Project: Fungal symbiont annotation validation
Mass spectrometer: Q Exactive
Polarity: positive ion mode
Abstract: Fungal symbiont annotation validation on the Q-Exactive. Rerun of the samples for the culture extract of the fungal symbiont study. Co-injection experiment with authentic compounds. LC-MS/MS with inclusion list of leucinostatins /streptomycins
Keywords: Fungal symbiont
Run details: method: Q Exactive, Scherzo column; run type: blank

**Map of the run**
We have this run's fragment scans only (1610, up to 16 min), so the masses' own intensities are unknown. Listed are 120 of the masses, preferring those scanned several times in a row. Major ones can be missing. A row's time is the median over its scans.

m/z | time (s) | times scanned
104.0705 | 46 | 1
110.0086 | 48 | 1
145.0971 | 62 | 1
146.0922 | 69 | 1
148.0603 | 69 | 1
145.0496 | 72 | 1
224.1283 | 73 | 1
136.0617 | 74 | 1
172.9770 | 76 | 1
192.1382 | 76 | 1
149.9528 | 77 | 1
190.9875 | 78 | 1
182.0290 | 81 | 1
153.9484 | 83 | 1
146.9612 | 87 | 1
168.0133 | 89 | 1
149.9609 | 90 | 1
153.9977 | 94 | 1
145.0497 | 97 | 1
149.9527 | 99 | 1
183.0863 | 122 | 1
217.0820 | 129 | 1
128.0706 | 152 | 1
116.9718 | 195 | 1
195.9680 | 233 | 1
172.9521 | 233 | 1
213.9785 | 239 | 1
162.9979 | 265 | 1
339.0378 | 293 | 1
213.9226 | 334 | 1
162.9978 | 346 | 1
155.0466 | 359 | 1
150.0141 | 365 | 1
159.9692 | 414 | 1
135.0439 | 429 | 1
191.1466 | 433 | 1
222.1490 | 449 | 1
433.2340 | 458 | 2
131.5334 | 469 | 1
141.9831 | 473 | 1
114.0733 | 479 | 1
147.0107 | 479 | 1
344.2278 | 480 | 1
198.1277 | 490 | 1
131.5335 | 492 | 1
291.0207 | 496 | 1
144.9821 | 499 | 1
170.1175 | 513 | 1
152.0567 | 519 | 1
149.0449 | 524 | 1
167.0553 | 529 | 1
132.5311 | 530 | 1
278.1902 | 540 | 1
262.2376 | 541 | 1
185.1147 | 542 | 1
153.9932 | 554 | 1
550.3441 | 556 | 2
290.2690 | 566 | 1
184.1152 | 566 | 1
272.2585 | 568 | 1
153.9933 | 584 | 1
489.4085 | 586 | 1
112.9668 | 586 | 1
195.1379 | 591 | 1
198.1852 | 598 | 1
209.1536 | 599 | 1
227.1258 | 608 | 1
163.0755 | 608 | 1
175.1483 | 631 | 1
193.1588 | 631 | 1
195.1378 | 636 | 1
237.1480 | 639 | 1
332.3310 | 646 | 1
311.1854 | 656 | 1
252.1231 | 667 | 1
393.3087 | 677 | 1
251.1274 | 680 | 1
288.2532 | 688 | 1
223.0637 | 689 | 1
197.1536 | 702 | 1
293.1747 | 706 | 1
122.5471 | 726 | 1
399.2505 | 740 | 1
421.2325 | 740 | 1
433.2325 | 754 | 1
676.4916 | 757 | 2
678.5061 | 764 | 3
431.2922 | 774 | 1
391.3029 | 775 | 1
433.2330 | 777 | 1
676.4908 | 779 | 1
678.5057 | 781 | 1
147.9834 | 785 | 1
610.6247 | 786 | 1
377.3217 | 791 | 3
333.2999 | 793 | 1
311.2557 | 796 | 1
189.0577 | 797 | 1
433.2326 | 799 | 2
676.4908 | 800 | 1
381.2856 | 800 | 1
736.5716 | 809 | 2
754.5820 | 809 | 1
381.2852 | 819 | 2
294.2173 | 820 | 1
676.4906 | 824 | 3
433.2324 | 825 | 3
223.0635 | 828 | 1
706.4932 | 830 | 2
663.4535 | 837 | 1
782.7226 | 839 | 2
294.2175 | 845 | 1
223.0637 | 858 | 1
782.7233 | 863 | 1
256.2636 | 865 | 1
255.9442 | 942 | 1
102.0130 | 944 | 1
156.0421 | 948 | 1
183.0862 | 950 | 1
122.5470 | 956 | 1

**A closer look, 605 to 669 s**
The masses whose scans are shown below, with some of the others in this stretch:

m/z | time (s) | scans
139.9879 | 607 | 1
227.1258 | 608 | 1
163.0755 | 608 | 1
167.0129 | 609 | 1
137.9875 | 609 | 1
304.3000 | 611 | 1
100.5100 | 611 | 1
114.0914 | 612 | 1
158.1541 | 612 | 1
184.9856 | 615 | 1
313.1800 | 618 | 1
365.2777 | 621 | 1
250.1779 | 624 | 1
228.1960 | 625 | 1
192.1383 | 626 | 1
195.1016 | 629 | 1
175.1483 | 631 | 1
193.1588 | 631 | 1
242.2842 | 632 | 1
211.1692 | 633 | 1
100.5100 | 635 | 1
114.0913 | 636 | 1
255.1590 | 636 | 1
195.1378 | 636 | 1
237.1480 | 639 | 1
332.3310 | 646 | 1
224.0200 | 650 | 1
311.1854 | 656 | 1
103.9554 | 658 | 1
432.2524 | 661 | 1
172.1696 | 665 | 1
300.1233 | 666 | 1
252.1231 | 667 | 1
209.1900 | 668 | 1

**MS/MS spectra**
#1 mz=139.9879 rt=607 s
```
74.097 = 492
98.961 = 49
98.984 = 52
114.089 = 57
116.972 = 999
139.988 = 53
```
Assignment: Reads as inorganic or metal-containing ion. Estimated probability 0.80.

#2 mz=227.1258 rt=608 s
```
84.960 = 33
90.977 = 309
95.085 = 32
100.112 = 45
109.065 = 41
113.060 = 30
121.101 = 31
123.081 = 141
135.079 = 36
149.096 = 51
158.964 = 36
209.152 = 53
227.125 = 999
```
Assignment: Best ion formula, uncertain: C10H20NaO4+. This spectrum alone may not be enough to confirm it.

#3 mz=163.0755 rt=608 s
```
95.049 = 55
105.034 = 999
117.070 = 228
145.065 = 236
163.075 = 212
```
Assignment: The ion is C10H11O2+. Estimated probability 1.00.
Peaks: 163.075 precursor; 145.065 C10H9O+ (H2O lost); 117.070 C9H9+ (CH2O2 lost); 105.034 C7H5O+ (C3H6O lost); 95.049 C6H7O+ (C4H4O lost)

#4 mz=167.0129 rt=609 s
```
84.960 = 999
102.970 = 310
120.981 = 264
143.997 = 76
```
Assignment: Reads as inorganic or metal-containing ion. Estimated probability 0.80.

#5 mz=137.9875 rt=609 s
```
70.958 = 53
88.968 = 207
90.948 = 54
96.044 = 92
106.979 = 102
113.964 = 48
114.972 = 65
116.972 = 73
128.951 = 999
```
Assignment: Reads as inorganic or metal-containing ion. Estimated probability 0.80.

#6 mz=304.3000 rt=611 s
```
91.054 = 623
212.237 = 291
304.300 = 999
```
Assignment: [M]+ of C21H38N: Benzododecinium, CCCCCCCCCCCC[N+](C)(C)Cc1ccccc1, or an isomer much like it. Estimated probability 0.97. Likely class: Benzene and substituted derivatives.
Peaks: 304.300 precursor; 212.237 C14H30N+ (C7H8 lost); 91.054 C7H7+

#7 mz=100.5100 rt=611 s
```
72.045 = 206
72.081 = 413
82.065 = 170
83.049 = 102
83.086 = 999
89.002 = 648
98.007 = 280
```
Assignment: No formula scored well. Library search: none.

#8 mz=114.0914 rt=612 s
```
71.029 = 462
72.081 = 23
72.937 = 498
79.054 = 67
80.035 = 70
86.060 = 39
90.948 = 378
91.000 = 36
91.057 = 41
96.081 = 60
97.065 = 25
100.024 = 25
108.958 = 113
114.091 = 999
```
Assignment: Best ion formula, uncertain: C6H12NO+. Some main peaks are unassigned, so the spectrum may be mixed.

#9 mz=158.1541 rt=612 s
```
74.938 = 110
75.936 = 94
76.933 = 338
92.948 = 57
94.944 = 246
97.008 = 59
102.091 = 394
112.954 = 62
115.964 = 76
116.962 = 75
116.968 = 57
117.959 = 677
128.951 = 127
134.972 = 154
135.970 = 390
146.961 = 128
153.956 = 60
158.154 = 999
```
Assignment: C9H20NO+; most likely C9H19NO as [M+H]+. No structure assigned. Some main peaks are unassigned, so the spectrum may be mixed.

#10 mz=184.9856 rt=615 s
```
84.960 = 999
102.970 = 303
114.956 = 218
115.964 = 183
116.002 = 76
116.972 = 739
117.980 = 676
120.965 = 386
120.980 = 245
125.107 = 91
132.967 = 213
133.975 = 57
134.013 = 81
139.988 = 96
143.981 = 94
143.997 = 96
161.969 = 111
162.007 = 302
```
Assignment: Reads as inorganic or metal-containing ion. Estimated probability 0.80.

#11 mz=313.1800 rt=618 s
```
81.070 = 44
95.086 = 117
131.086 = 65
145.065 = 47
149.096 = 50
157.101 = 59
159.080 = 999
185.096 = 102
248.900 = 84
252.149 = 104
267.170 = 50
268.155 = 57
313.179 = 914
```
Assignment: The ion is C20H25O3+. Estimated probability 1.00. Likely class: Prenol lipids.
Peaks: 313.179 precursor; 185.096 C13H13O+; 159.080 C11H11O+; 157.101 C12H13+; 149.096 C10H13O+; 145.065 C10H9O+; 131.086 C10H11+; 95.086 C7H11+; 81.070 C6H9+

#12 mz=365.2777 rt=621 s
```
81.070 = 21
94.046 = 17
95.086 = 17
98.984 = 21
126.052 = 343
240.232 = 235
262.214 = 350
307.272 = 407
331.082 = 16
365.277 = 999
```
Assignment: [M+Na]+ of C19H38N2O3: Lauramidopropyl betaine, CCCCCCCCCCCC(=O)NCCC[N+](C)(C)CC(=O)[O-], or an isomer much like it. Estimated probability 0.94. Likely class: Carboxylic acids and derivatives.
Peaks: 365.277 precursor; 307.272 C17H36N2NaO+ (C2H2O2 lost); 262.214 C15H29NNaO+; 240.232 C15H30NO+; 126.052 C4H9NNaO2+; 95.086 C7H11+; 81.070 C6H9+

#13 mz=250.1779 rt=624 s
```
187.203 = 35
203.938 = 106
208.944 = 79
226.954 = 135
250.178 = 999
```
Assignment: The ion is C13H25NNaO2+. Another ion of the same compound would help confirm this.

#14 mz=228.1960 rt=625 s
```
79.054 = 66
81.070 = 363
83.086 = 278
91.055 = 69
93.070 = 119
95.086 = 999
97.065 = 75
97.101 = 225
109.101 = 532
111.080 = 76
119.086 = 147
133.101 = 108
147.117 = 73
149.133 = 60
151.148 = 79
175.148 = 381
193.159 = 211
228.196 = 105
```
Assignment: The ion is C13H26NO2+. Estimated probability 1.00. Likely class: Fatty Acyls.
Peaks: 228.196 precursor; 193.159 C13H21O+ (H2O + NH3 lost); 175.148 C13H19+ (2 H2O + NH3 lost); 151.148 C11H19+ (C2H7NO2 lost); 149.133 C11H17+; 147.117 C11H15+; 133.101 C10H13+; 119.086 C9H11+; 111.080 C7H11O+; 109.101 C8H13+; 97.101 C7H13+; 97.065 C6H9O+; 95.086 C7H11+; 93.070 C7H9+; 91.055 C7H7+; 83.086 C6H11+; 81.070 C6H9+; 79.054 C6H7+

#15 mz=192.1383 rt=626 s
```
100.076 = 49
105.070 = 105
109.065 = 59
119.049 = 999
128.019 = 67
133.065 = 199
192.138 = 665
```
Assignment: The ion is C12H18NO+. Estimated probability 1.00. Likely class: Benzene and substituted derivatives.
Peaks: 192.138 precursor; 133.065 C9H9O+ (C3H9N lost); 119.049 C8H7O+ (C4H11N lost); 109.065 C7H9O+ (C5H9N lost); 105.070 C8H9+ (C4H9NO lost); 100.076 C5H10NO+ (C7H8 lost)

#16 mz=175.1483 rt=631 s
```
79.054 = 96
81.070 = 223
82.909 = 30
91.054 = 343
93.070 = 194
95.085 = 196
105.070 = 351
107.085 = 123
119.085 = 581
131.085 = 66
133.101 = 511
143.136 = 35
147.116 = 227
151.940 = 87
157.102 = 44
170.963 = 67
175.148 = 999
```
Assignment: The ion is C13H19+. Possibly formed in the source. Estimated probability 1.00.
Peaks: 175.148 precursor; 147.116 C11H15+ (C2H4 lost); 133.101 C10H13+ (C3H6 lost); 131.085 C10H11+ (C3H8 lost); 119.085 C9H11+ (C4H8 lost); 107.085 C8H11+ (C5H8 lost); 105.070 C8H9+ (C5H10 lost); 95.085 C7H11+ (C6H8 lost); 93.070 C7H9+ (C6H10 lost); 91.054 C7H7+ (C6H12 lost); 81.070 C6H9+ (C7H10 lost); 79.054 C6H7+ (C7H12 lost)

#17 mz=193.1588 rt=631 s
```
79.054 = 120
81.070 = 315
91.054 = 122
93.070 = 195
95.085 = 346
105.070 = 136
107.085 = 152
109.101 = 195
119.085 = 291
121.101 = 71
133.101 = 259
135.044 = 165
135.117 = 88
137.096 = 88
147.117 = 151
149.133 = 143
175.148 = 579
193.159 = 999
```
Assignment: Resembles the [M+H-2H2O]+ spectrum of 12-Hydroxy lauric acid (O=C(O)CCCCCCCCCCCO, m/z 181.1587); the precursor differs by +C. That gives C13H21O+. The formula is firmer than the structure.
Peaks: 193.159 precursor; 175.148 C13H19+ (H2O lost); 149.133 C11H17+ (C2H4O lost); 147.117 C11H15+ (C2H6O lost); 137.096 C9H13O+ (C4H8 lost); 135.117 C10H15+ (C3H6O lost); 133.101 C10H13+ (C3H8O lost); 121.101 C9H13+ (C4H8O lost); 119.085 C9H11+ (C4H10O lost); 109.101 C8H13+ (C5H8O lost); 107.085 C8H11+ (C5H10O lost); 105.070 C8H9+ (C5H12O lost); 95.085 C7H11+ (C6H10O lost); 93.070 C7H9+; 91.054 C7H7+; 81.070 C6H9+; 79.054 C6H7+

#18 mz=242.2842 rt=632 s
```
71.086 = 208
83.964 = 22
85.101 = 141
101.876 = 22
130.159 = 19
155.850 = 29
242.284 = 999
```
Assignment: The ion is C16H36N+. Estimated probability 1.00.
Peaks: 242.284 precursor; 130.159 C8H20N+; 85.101 C6H13+; 71.086 C5H11+

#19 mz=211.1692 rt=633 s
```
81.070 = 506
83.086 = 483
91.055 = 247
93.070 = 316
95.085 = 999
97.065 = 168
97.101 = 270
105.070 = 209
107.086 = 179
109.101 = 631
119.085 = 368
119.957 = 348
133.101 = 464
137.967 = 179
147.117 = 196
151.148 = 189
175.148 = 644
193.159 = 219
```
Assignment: Likely the lipid FA 13:1;O (C13H24O3, [M+H-H2O]+). Estimated probability 0.71.
Peaks: 193.159 C13H21O+ (H2O lost); 175.148 C13H19+ (2 H2O lost); 151.148 C11H19+ (C2H4O2 lost); 147.117 C11H15+; 133.101 C10H13+; 109.101 C8H13+; 107.086 C8H11+; 105.070 C8H9+; 97.101 C7H13+; 97.065 C6H9O+; 95.085 C7H11+; 93.070 C7H9+; 91.055 C7H7+; 83.086 C6H11+; 81.070 C6H9+

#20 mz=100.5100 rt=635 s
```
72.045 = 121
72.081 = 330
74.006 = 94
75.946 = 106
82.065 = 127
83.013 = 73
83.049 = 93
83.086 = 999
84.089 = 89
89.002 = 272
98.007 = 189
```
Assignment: No formula scored well. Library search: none.

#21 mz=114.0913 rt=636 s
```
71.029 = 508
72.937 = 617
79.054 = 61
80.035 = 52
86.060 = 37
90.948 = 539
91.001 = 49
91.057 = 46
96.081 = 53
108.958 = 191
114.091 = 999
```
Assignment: Best ion formula, uncertain: C6H12NO+. Some main peaks are unassigned, so the spectrum may be mixed.

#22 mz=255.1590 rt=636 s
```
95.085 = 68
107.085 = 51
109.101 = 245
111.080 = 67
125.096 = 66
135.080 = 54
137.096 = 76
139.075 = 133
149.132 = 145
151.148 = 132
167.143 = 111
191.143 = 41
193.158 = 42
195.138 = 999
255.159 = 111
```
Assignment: The ion is C14H23O4+. Estimated probability 0.99.
Peaks: 255.159 precursor; 195.138 C12H19O2+ (C2H4O2 lost); 193.158 C13H21O+ (CH2O3 lost); 191.143 C13H19O+ (CH2O2 + H2O lost); 167.143 C11H19O+ (C3H4O3 lost); 151.148 C11H19+; 149.132 C11H17+; 139.075 C8H11O2+; 137.096 C9H13O+; 135.080 C9H11O+; 125.096 C8H13O+; 111.080 C7H11O+; 109.101 C8H13+; 107.085 C8H11+; 95.085 C7H11+

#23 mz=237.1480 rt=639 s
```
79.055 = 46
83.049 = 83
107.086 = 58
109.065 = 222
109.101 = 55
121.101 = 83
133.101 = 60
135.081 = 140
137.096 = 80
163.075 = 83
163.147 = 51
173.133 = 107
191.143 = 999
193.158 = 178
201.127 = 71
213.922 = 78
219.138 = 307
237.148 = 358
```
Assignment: C14H21O3+; most likely C14H20O3 as [M+H]+. No structure assigned. Estimated probability 0.98.
Peaks: 237.148 precursor; 219.138 C14H19O2+ (H2O lost); 201.127 C14H17O+ (2 H2O lost); 193.158 C13H21O+ (CO2 lost); 191.143 C13H19O+ (CH2O2 lost); 173.133 C13H17+ (CH2O2 + H2O lost); 163.147 C12H19+ (C2H2O3 lost); 163.075 C10H11O2+ (C4H10O lost); 137.096 C9H13O+; 135.081 C9H11O+; 133.101 C10H13+; 121.101 C9H13+; 109.101 C8H13+; 109.065 C7H9O+; 107.086 C8H11+; 83.049 C5H7O+; 79.055 C6H7+

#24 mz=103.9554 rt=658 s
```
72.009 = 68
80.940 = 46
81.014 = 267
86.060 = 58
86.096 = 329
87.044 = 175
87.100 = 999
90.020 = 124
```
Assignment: No formula scored well. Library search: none.

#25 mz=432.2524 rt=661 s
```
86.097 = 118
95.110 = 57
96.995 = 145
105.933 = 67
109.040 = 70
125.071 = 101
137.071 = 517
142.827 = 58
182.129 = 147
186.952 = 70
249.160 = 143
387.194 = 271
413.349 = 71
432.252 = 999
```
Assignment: Precursor loses C2H7N to 387.194. Candidate ion formulas, none certain: C20H38N3O5S+ 0.61. If right, neutral C20H37N3O5S, [M+H]+. Under C20H38N3O5S+: fragment formulas: 387.194 C18H31N2O5S+, 249.160 C14H21N2O2+, 182.129 C9H16N3O+, 137.071 C7H9N2O+, 125.071 C6H9N2O+, 109.040 C5H5N2O+, 96.995 CH5O3S+, 86.097 C5H12N+. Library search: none.

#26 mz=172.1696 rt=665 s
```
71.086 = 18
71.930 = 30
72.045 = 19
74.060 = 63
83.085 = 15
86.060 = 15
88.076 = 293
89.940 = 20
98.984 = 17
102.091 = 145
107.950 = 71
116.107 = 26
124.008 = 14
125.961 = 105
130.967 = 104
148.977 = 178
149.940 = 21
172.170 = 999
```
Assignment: C10H22NO+; most likely C10H21NO as [M+H]+. No structure assigned. Estimated probability 0.96.
Peaks: 172.170 precursor; 116.107 C6H14NO+ (C4H8 lost); 102.091 C5H12NO+ (C5H10 lost); 88.076 C4H10NO+ (C6H12 lost); 86.060 C4H8NO+ (C6H14 lost); 83.085 C6H11+ (C4H11NO lost); 74.060 C3H8NO+ (C7H14 lost); 72.045 C3H6NO+; 71.086 C5H11+
Possible structures for C10H21NO [M+H]+ (probability): Decanamide, CCCCCCCCCC(N)=O: 12%; N,N-Dimethyloctanamide, CCCCCCCC(=O)N(C)C: 7%; not listed: 81%

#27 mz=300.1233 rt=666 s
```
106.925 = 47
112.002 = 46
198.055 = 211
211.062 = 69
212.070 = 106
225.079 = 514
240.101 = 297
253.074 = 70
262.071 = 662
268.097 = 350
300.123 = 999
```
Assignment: Best ion formula, uncertain: C17H18NO4+. Estimated probability 0.68.
Peaks: 300.123 precursor; 268.097 C16H14NO3+ (CH4O lost); 253.074 C15H11NO3+•; 240.101 C15H14NO2+ (C2H4O2 lost); 225.079 C14H11NO2+•; 212.070 C13H10NO2+ (C4H8O2 lost); 211.062 C13H9NO2+•; 198.055 C12H8NO2+
Possible structures for C17H17NO4 [M+H]+ (probability): Lucidimine D, COC(OC)c1cnc2c3c1CCC3Oc1ccc(O)cc1-2: 18%; not listed: 82%

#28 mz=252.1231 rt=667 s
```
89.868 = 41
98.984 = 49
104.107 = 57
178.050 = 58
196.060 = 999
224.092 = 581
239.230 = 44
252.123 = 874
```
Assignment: [M+H]+ of C13H17NO4, probably CCOC(=O)c1cc(C(=O)OCC)c(C)nc1C. Estimated probability 0.73. Likely class: Pyridines and derivatives.
Peaks: 252.123 precursor; 224.092 C11H14NO4+ (C2H4 lost); 196.060 C9H10NO4+ (C4H8 lost); 178.050 C9H8NO3+ (C4H10O lost); 104.107 C5H14NO+
Possible structures for C13H17NO4 [M+H]+ (probability): CCOC(=O)c1cc(C(=O)OCC)c(C)nc1C: 73%; diethyl 2-ethylpyridine-3,5-dicarboxylate, CCOC(=O)c1cnc(CC)c(C(=O)OCC)c1: 8%; not listed: 19%

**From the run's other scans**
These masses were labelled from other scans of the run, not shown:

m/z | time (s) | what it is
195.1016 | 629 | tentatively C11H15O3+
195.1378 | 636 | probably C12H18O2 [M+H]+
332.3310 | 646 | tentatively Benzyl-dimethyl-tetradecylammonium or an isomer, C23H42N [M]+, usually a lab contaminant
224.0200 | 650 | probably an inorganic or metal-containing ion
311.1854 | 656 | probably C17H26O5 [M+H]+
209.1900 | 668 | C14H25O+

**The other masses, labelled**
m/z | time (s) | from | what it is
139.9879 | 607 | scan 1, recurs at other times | probably an inorganic or metal-containing ion (perhaps background, or a peak's tail)
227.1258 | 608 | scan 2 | tentatively C10H20NaO4+
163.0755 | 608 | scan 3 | C10H11O2+
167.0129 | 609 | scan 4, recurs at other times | probably an inorganic or metal-containing ion (perhaps background, or a peak's tail)
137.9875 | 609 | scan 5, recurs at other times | probably an inorganic or metal-containing ion (perhaps background, or a peak's tail)
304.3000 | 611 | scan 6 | Benzododecinium or an isomer, C21H38N [M]+, usually a lab contaminant
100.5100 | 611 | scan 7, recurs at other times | unlabelled (perhaps background, or a peak's tail)
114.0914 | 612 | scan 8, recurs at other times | tentatively C6H12NO+ (the spectrum may be mixed) (perhaps background, or a peak's tail)
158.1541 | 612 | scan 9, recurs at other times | probably C9H19NO [M+H]+ (the spectrum may be mixed) (perhaps background, or a peak's tail)
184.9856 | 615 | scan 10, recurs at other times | probably an inorganic or metal-containing ion (perhaps background, or a peak's tail)
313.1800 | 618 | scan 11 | C20H25O3+
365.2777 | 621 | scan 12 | Lauramidopropyl betaine or an isomer, C19H38N2O3 [M+Na]+, usually a lab contaminant
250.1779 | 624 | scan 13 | probably C13H25NNaO2+
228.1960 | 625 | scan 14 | C13H26NO2+
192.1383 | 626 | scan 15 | C12H18NO+
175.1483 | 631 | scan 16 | C13H19+
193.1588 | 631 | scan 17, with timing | probably [M+H-2H2O]+ of the molecule that gives 211.1692 (likely FA 13:1;O)
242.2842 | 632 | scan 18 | C16H36N+
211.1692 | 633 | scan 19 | likely FA 13:1;O, C13H24O3 [M+H-H2O]+
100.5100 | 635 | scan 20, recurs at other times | unlabelled (perhaps background, or a peak's tail)
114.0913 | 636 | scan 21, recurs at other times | tentatively C6H12NO+ (the spectrum may be mixed) (perhaps background, or a peak's tail)
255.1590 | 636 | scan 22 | C14H23O4+
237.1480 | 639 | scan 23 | probably C14H20O3 [M+H]+
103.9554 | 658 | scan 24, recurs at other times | unlabelled (perhaps background, or a peak's tail)
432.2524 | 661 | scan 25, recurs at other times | unlabelled (perhaps background, or a peak's tail)
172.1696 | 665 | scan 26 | probably C10H21NO [M+H]+
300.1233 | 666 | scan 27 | tentatively C17H18NO4+
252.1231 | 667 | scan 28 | likely CCOC(=O)c1cc(C(=O)OCC)c(C)nc1C, C13H17NO4 [M+H]+

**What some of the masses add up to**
- At 633 s, 2 masses probably come from one molecule, likely FA 13:1;O (C13H24O3): 211.1692 [M+H-H2O]+ and 193.1588 [M+H-2H2O]+.